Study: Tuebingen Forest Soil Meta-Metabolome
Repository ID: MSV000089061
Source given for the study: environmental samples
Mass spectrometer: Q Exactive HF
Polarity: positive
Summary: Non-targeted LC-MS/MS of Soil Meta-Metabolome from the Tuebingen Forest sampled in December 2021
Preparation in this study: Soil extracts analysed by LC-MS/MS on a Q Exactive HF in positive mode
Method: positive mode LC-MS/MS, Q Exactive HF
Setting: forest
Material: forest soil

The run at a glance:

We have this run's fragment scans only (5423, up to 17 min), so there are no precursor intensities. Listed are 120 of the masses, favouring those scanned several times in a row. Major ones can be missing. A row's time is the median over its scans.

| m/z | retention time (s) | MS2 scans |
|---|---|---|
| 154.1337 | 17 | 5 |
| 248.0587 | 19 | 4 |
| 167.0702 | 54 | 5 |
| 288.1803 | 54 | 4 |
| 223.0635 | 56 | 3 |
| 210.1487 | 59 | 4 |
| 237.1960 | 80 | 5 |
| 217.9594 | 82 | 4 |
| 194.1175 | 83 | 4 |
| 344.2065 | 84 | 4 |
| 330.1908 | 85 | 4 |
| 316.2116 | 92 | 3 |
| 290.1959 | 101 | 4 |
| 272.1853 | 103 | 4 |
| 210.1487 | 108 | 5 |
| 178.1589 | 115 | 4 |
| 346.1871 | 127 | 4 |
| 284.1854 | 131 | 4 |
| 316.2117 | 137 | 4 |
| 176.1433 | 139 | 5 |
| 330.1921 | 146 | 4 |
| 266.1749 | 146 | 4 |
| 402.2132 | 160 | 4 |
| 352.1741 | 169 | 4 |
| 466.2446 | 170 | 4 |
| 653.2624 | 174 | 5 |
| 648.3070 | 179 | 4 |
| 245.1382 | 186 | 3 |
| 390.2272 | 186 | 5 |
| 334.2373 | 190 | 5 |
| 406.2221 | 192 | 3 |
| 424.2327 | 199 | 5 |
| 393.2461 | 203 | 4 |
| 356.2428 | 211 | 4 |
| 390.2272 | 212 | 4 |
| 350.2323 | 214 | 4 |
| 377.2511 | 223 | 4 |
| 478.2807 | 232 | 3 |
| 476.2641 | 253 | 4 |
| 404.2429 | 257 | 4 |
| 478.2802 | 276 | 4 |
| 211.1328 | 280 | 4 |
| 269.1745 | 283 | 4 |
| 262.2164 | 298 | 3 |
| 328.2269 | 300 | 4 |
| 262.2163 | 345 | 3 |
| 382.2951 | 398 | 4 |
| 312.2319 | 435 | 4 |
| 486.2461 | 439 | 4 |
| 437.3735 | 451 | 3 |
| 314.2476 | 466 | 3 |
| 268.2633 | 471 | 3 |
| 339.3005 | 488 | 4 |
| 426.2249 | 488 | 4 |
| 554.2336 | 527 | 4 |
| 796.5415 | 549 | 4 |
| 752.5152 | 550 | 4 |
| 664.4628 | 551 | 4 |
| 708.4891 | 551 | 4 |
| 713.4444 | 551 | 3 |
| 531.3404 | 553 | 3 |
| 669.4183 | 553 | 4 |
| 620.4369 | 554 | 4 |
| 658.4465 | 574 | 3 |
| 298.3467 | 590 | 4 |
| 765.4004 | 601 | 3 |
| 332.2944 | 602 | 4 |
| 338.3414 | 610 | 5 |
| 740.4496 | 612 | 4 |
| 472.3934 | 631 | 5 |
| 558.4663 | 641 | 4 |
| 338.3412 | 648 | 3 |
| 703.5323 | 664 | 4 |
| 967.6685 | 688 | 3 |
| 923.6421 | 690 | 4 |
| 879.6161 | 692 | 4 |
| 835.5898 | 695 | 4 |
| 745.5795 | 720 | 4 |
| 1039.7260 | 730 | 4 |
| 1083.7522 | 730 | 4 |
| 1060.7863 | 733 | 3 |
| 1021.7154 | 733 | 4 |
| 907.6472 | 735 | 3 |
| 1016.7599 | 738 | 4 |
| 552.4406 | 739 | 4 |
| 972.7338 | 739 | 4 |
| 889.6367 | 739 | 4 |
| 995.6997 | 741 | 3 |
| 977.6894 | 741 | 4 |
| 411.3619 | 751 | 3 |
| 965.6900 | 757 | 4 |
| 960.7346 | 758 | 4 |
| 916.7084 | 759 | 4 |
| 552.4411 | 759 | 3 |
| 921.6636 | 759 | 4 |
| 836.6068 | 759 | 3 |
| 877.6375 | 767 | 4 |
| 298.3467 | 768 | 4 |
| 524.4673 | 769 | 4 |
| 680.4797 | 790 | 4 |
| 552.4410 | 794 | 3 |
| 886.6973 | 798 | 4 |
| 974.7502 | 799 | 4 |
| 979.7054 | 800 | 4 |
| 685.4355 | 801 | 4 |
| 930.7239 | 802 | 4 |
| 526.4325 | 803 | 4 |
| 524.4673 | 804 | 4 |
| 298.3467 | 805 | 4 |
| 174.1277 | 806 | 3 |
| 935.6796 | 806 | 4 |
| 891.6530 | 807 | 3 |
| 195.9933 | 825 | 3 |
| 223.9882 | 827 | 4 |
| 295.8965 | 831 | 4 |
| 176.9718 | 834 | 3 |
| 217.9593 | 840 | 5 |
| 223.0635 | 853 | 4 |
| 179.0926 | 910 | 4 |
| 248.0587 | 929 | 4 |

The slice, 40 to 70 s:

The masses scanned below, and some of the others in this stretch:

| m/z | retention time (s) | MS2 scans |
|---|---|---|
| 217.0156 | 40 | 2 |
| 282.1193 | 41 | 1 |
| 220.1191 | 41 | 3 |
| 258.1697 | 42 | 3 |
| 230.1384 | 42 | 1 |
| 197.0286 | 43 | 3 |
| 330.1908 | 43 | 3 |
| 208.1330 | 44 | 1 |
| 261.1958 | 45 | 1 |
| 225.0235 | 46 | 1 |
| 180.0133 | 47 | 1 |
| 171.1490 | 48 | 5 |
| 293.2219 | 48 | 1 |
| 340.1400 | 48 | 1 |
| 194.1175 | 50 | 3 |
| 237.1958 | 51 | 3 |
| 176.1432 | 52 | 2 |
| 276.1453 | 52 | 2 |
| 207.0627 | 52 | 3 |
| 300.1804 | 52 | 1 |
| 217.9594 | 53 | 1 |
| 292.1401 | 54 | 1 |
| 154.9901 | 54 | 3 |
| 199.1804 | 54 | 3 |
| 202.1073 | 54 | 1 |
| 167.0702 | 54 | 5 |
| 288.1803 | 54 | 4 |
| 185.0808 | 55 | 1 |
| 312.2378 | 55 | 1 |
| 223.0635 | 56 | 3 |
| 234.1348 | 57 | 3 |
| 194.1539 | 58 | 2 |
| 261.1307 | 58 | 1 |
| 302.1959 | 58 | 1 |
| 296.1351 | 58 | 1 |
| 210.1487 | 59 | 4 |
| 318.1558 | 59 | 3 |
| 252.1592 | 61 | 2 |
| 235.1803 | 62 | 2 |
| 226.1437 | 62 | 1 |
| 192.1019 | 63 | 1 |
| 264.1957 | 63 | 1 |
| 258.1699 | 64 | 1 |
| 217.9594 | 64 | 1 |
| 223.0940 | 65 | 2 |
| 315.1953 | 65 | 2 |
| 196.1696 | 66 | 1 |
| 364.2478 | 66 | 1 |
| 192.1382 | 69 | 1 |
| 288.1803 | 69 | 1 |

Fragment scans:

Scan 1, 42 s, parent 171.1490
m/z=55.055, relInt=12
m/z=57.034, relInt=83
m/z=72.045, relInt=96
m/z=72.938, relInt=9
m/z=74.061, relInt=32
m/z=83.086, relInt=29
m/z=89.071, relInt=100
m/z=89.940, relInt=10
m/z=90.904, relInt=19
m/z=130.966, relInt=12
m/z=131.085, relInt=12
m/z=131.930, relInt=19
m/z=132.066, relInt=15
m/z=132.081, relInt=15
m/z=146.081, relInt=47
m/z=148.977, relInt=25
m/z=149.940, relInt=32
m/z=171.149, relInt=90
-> Fragment formulas: 89.071 C3H9N2O+, 74.061 C3H8NO+, 72.045 C3H6NO+, 57.034 C3H5O+. Ion C9H19N2O+, likely [M+H]+ of C9H18N2O; structure open.

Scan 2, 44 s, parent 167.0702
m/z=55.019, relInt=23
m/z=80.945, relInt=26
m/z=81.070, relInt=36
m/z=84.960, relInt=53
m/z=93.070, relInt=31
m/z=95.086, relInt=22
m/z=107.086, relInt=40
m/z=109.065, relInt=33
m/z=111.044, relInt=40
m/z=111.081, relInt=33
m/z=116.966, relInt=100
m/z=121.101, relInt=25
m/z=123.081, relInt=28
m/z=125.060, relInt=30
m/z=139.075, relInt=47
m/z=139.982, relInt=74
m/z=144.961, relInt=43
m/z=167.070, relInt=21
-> Losses from the precursor: CO to 139.075, C2H2O to 125.060, C2H2O3 to 93.070, C3H2O3 to 81.070. Fragments with one fitting formula: 139.075 C8H11O2+, 111.081 C7H11O+, 111.044 C6H7O2+, 107.086 C8H11+, 81.070 C6H9+.

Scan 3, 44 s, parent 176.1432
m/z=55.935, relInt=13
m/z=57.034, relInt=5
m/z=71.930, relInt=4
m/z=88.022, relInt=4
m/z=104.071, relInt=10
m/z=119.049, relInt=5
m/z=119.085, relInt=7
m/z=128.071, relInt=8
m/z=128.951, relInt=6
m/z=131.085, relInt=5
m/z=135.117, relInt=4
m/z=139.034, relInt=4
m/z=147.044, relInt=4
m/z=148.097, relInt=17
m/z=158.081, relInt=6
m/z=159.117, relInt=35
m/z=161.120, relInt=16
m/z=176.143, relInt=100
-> Tentative composition C12H18N+. May be an in-source fragment.

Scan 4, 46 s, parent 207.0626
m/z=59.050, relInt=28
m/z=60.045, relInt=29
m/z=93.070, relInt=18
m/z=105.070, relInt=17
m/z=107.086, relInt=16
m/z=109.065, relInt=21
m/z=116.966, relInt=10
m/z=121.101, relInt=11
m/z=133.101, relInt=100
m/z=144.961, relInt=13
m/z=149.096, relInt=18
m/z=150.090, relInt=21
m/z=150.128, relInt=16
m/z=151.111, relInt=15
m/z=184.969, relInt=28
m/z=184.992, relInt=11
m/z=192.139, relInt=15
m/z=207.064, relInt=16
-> Tentative composition C9H12NaO4+. This ion alone may not settle the call. Much of the strong signal is not assigned to this ion.

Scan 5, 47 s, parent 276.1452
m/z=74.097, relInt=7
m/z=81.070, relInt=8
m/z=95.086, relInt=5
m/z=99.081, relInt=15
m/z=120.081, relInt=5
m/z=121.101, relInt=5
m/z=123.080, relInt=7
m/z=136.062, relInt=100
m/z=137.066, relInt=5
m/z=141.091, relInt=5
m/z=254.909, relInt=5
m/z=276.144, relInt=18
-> Fragments with one fitting formula: 123.080 C8H11O+, 99.081 C6H11O+, 81.070 C6H9+, 74.097 C4H12N+.

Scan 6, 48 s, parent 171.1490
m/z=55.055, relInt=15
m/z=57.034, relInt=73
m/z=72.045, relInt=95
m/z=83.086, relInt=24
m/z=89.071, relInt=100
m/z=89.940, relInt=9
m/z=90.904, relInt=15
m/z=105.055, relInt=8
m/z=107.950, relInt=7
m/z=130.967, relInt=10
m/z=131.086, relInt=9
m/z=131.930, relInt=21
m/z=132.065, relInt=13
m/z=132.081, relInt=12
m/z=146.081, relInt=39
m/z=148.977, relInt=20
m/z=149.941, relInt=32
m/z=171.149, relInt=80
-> Ion C9H19N2O+, likely [M+H]+ of C9H18N2O; structure open.

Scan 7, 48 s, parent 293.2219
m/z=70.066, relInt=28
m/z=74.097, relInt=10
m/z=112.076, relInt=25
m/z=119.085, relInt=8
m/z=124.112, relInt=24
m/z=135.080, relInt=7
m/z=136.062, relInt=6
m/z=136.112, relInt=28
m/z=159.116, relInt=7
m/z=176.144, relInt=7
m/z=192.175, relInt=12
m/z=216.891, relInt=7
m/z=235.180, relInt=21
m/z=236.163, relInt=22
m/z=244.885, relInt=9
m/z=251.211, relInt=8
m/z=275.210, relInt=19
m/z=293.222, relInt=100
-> Losses from the precursor: C2H2O to 251.211. Peaks explained: 235.180 C14H23N2O+, 192.175 C13H22N+, 136.112 C9H14N+, 124.112 C8H14N+, 112.076 C6H10NO+, 70.066 C4H8N+. Ion C17H29N2O2+, likely [M+H]+ of C17H28N2O2; structure open.

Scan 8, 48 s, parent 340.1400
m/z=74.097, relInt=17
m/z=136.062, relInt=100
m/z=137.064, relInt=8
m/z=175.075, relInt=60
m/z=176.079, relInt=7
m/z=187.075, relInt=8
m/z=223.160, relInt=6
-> Fragments with one fitting formula: 74.097 C4H12N+.

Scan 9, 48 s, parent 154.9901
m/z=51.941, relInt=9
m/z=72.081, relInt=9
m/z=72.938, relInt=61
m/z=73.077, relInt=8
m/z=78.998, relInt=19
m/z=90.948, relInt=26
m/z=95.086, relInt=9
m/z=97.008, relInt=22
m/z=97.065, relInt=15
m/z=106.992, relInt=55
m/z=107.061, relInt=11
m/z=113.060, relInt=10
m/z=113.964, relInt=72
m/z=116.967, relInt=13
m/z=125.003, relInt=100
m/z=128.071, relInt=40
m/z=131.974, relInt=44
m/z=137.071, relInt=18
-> Reads as iron adduct ion (FeC4H7N2O+).

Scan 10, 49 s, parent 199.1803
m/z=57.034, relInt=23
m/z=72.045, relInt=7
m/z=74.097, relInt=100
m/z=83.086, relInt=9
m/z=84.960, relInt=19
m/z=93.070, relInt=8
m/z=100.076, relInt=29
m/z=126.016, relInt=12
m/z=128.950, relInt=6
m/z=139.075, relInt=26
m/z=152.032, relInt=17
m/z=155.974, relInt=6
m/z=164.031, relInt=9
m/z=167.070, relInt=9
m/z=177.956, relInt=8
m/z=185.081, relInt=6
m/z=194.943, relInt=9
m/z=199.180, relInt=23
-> Assigned ions: 100.076 C5H10NO+, 74.097 C4H12N+, 57.034 C3H5O+. Tentative composition C11H23N2O+.
Structure candidates for C11H22N2O [M+H]+, most likely first: 3-cyclohexyl-1,1-diethylurea, CCN(CC)C(=O)NC1CCCCC1 (0.15); none of these (0.85)

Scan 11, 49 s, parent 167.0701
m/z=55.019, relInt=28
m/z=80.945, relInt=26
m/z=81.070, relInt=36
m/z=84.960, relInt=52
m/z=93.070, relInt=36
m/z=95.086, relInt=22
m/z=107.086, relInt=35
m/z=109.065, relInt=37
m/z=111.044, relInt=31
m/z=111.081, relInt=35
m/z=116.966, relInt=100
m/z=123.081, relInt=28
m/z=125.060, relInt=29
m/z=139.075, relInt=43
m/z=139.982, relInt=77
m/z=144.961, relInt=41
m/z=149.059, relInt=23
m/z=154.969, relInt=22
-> Losses from the precursor: CO to 139.075, C2H2O to 125.060, C2H2O3 to 93.070, C3H2O3 to 81.070. Fragments with one fitting formula: 139.075 C8H11O2+, 109.065 C7H9O+, 107.086 C8H11+, 93.070 C7H9+, 81.070 C6H9+.

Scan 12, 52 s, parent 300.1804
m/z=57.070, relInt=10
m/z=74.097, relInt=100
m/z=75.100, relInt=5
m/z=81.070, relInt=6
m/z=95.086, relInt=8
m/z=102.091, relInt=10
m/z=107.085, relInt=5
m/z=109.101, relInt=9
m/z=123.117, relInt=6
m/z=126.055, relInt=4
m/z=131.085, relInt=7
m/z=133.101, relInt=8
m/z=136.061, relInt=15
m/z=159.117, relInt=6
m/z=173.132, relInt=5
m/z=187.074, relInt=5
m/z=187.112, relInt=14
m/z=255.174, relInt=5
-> Ion formula C15H26NO5+; adduct and structure open.

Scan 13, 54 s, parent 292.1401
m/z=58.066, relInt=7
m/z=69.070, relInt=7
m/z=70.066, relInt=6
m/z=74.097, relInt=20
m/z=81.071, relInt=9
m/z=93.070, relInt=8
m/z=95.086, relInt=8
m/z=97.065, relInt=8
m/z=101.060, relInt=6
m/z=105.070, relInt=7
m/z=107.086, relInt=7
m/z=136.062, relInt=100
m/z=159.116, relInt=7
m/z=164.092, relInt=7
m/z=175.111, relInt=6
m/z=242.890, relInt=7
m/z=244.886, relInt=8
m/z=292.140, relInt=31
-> Fragments with one fitting formula: 105.070 C8H9+, 97.065 C6H9O+, 95.086 C7H11+, 93.070 C7H9+, 74.097 C4H12N+.

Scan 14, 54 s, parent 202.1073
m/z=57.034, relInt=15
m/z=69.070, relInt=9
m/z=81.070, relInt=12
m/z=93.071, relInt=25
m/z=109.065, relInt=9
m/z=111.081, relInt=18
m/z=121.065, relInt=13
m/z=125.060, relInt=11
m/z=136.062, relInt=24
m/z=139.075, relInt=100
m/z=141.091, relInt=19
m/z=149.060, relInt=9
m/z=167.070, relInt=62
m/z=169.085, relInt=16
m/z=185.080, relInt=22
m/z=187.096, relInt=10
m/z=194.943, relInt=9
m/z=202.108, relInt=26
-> Fragments: 167.070 C9H11O3+, 139.075 C8H11O2+. Ion C9H16NO4+, likely [M+NH4]+ of C9H12O4; structure open.
Structure candidates for C9H12O4 [M+NH4]+, most likely first: 6-(5-oxooxolan-2-yl)oxan-2-one, O=C1CCCC(C2CCC(=O)O2)O1 (0.07); CC1(C2CCC(=O)O2)CCC(=O)O1 (in silico) (0.03); none of these (0.90)

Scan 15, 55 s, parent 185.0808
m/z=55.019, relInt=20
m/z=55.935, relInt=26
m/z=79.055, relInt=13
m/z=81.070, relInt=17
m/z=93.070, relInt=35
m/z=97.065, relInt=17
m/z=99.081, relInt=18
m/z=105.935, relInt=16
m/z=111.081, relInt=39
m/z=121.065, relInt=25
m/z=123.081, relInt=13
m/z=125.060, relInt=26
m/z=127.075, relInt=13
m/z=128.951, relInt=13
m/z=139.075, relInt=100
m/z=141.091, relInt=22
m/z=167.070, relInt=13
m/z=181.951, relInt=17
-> Comes out with scan 14, and the two masses fit one molecule, C9H12O4, as [M+NH4]+ there and [M+H]+ here. So this ion is probably C9H13O4+.

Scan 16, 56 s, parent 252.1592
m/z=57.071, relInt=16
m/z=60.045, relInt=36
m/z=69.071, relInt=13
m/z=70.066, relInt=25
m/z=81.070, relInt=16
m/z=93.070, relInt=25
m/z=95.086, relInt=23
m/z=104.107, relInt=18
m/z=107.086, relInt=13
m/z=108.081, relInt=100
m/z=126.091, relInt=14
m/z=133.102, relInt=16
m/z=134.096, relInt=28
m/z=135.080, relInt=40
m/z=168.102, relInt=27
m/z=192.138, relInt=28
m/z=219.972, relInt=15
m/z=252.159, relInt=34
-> Ion formula C14H22NO3+; adduct and structure open.

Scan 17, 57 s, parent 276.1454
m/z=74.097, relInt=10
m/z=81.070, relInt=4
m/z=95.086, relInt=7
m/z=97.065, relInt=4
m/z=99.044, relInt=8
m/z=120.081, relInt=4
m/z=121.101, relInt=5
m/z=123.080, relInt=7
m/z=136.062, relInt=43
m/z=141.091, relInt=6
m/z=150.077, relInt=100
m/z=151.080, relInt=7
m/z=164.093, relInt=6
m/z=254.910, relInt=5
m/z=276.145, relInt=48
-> Candidate ion formulas, none certain: C13H18N5O2+, score 0.78. Top candidate: [M+H]+ of C13H17N5O2. Assuming C13H18N5O2+: assigned ions: 150.077 C6H8N5+, 99.044 C5H7O2+, 74.097 C4H12N+.

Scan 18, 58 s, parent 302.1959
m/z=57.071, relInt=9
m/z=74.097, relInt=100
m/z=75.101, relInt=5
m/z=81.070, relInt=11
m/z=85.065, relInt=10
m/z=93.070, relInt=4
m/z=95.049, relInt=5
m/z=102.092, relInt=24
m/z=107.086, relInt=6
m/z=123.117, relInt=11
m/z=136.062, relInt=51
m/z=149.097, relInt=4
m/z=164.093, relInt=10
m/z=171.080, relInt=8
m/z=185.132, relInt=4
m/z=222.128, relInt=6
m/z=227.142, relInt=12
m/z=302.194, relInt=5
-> Fragment formulas: 85.065 C5H9O+, 81.070 C6H9+. Ion formula C15H28NO5+; adduct and structure open.

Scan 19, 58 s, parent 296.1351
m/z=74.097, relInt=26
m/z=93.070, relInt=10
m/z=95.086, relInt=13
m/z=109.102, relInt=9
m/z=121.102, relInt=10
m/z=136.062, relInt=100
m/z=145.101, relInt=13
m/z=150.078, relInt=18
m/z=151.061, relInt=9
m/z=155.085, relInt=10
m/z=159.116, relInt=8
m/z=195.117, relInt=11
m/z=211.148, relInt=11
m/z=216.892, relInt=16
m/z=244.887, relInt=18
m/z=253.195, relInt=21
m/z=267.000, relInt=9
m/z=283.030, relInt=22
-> Losses from the precursor: C6H10O4 to 150.078. Fragments with one fitting formula: 155.085 C12H11+, 151.061 C6H7N4O+, 150.078 C6H8N5+, 95.086 C7H11+, 93.070 C7H9+. Candidate ion formulas, none certain: C12H18N5O4+, score 0.41.

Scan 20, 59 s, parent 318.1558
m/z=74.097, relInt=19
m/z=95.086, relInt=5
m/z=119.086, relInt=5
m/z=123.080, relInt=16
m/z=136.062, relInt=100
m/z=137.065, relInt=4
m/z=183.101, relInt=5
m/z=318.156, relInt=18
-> Fragment formulas: 183.101 C10H15O3+, 123.080 C8H11O+, 119.086 C9H11+, 95.086 C7H11+, 74.097 C4H12N+. Tentative composition C15H20N5O3+.

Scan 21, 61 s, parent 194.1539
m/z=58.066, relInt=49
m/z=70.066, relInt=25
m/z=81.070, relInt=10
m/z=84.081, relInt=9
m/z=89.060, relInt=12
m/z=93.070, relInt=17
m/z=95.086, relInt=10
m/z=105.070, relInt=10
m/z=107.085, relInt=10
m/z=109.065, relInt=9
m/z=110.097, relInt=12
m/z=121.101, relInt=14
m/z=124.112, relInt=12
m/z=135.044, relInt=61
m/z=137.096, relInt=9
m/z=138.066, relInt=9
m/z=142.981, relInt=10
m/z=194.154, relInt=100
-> Fragments: 70.066 C4H8N+, 58.066 C3H8N+. Ion formula C12H20NO+; adduct and structure open.

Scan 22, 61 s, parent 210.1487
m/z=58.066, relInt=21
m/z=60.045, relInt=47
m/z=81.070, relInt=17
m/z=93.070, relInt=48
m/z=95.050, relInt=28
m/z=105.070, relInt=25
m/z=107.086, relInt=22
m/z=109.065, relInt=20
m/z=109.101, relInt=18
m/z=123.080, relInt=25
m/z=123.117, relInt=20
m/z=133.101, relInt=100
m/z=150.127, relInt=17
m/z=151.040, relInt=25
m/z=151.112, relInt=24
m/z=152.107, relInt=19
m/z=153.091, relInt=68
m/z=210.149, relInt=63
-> Assigned ions: 153.091 C9H13O2+, 95.050 C6H7O+, 93.070 C7H9+, 60.045 C2H6NO+. Ion formula C12H20NO2+; adduct and structure open.

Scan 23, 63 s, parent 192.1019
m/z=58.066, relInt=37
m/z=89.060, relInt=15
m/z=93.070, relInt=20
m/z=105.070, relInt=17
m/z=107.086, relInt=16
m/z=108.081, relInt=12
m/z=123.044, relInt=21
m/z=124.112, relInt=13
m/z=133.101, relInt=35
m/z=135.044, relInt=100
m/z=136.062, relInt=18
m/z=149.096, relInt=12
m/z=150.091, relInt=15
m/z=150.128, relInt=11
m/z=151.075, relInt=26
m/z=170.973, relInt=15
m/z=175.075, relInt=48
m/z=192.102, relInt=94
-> Fragment formulas: 175.075 C11H11O2+, 135.044 C8H7O2+. Ion formula C11H14NO2+; adduct and structure open.

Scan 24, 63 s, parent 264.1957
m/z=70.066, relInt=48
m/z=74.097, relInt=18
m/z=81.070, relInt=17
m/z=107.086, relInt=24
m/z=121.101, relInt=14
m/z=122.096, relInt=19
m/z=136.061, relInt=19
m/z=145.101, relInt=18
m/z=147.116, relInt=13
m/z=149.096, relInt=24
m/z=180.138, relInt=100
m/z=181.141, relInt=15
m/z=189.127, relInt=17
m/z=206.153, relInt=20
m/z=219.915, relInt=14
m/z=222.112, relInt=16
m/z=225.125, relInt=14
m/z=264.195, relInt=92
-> Fragment formulas: 180.138 C11H18NO+, 149.096 C10H13O+, 107.086 C8H11+, 70.066 C4H8N+. Ion formula C16H26NO2+; adduct and structure open.

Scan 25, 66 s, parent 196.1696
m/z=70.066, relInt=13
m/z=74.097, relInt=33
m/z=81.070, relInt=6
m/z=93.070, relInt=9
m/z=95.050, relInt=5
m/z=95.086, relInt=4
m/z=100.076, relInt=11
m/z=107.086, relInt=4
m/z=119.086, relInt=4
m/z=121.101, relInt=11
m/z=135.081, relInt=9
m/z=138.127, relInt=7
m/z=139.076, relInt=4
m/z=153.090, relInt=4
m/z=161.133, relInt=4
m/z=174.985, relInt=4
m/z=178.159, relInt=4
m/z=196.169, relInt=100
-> Fragment formulas: 100.076 C5H10NO+, 74.097 C4H12N+, 70.066 C4H8N+. Ion formula C12H22NO+; adduct and structure open.

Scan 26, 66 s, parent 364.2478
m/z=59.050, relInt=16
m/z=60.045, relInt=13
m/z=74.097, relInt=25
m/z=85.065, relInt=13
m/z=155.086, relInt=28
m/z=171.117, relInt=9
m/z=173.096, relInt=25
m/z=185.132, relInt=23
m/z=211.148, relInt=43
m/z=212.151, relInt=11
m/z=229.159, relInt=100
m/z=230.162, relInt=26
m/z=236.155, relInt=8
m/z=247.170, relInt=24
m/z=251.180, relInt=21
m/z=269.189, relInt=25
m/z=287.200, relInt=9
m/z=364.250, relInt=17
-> Fragments: 269.189 C19H25O+, 229.159 C16H21O+, 155.086 C12H11+. Ion C21H34NO4+, likely [M+H]+ of C21H33NO4; structure open.

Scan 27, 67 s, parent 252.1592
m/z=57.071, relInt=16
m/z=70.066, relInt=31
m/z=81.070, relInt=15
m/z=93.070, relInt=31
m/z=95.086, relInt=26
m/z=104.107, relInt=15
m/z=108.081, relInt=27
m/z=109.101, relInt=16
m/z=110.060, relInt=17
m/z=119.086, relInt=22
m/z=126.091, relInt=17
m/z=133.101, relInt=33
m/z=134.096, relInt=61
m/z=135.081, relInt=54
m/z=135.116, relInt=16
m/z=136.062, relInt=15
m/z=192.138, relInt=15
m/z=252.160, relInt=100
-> Ion formula C14H22NO3+; adduct and structure open.

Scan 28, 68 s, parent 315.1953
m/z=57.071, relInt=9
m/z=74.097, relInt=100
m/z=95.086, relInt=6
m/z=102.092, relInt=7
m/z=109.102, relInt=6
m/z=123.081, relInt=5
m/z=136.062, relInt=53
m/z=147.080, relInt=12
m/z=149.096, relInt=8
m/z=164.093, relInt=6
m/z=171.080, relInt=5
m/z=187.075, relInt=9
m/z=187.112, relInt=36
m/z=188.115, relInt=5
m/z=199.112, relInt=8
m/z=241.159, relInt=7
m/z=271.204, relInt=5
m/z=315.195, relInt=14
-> Peaks explained: 199.112 C14H15O+, 187.112 C13H15O+, 187.075 C12H11O2+, 149.096 C10H13O+, 147.080 C10H11O+, 57.071 C4H9+. Ion C20H27O3+, likely [M+H]+ of C20H26O3; structure open. Much of the strong signal is not assigned to this ion.

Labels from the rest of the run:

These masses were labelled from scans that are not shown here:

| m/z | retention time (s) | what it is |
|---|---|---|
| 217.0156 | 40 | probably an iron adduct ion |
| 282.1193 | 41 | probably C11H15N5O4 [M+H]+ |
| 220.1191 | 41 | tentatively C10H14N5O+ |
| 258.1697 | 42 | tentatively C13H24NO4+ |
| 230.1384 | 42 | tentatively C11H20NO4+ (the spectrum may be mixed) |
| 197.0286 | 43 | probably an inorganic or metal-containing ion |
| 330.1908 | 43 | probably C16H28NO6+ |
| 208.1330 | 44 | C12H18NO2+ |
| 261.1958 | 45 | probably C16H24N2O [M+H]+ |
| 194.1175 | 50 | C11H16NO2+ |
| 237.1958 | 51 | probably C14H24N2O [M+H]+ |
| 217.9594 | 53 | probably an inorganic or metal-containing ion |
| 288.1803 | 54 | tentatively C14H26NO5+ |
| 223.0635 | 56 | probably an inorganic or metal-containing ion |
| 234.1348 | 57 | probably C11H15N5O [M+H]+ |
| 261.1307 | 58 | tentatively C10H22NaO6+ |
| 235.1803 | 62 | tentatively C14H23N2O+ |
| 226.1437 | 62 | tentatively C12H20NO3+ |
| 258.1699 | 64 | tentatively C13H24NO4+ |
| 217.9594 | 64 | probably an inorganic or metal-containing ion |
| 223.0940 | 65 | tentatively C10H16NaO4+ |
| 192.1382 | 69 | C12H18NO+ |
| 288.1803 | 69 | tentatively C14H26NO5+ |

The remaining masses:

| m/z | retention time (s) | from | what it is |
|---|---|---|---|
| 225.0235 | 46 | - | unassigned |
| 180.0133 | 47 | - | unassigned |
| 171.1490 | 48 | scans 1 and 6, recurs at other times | probably C9H18N2O [M+H]+ (perhaps background, or a peak's tail) |
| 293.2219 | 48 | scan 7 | probably C17H28N2O2 [M+H]+ |
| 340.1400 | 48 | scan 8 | unassigned |
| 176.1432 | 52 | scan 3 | tentatively C12H18N+ |
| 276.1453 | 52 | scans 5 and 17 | unassigned |
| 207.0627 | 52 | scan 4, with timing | probably [M+Na]+ of the molecule that gives 202.1073 (C9H12O4) |
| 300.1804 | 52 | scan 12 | C15H26NO5+ |
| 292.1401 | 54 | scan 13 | unassigned |
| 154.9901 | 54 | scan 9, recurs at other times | probably an iron adduct ion (perhaps background, or a peak's tail) |
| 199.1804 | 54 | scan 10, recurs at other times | tentatively C11H23N2O+ (perhaps background, or a peak's tail) |
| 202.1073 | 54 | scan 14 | probably C9H12O4 [M+NH4]+ |
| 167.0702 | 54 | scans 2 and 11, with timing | probably [M+H-H2O]+ of the molecule that gives 202.1073 (C9H12O4) |
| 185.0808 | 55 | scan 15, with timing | probably [M+H]+ of the molecule that gives 202.1073 (C9H12O4) |
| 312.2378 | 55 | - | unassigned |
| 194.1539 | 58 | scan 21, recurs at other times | C12H20NO+ (perhaps background, or a peak's tail) |
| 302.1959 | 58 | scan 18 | C15H28NO5+ |
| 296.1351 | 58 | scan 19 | unassigned |
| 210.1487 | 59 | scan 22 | C12H20NO2+ |
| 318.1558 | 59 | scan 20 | tentatively C15H20N5O3+ |
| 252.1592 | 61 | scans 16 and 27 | C14H22NO3+ |
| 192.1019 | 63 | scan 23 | C11H14NO2+ |
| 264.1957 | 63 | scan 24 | C16H26NO2+ |
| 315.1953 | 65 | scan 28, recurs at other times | probably C20H26O3 [M+H]+ (the spectrum may be mixed) (perhaps background, or a peak's tail) |
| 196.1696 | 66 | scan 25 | C12H22NO+ |
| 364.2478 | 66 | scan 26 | probably C21H33NO4 [M+H]+ |

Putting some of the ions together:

- At 54 s, 4 masses probably come from one molecule, C9H12O4: 202.1073 [M+NH4]+, 185.0808 [M+H]+, 207.0627 [M+Na]+ and 167.0702 [M+H-H2O]+.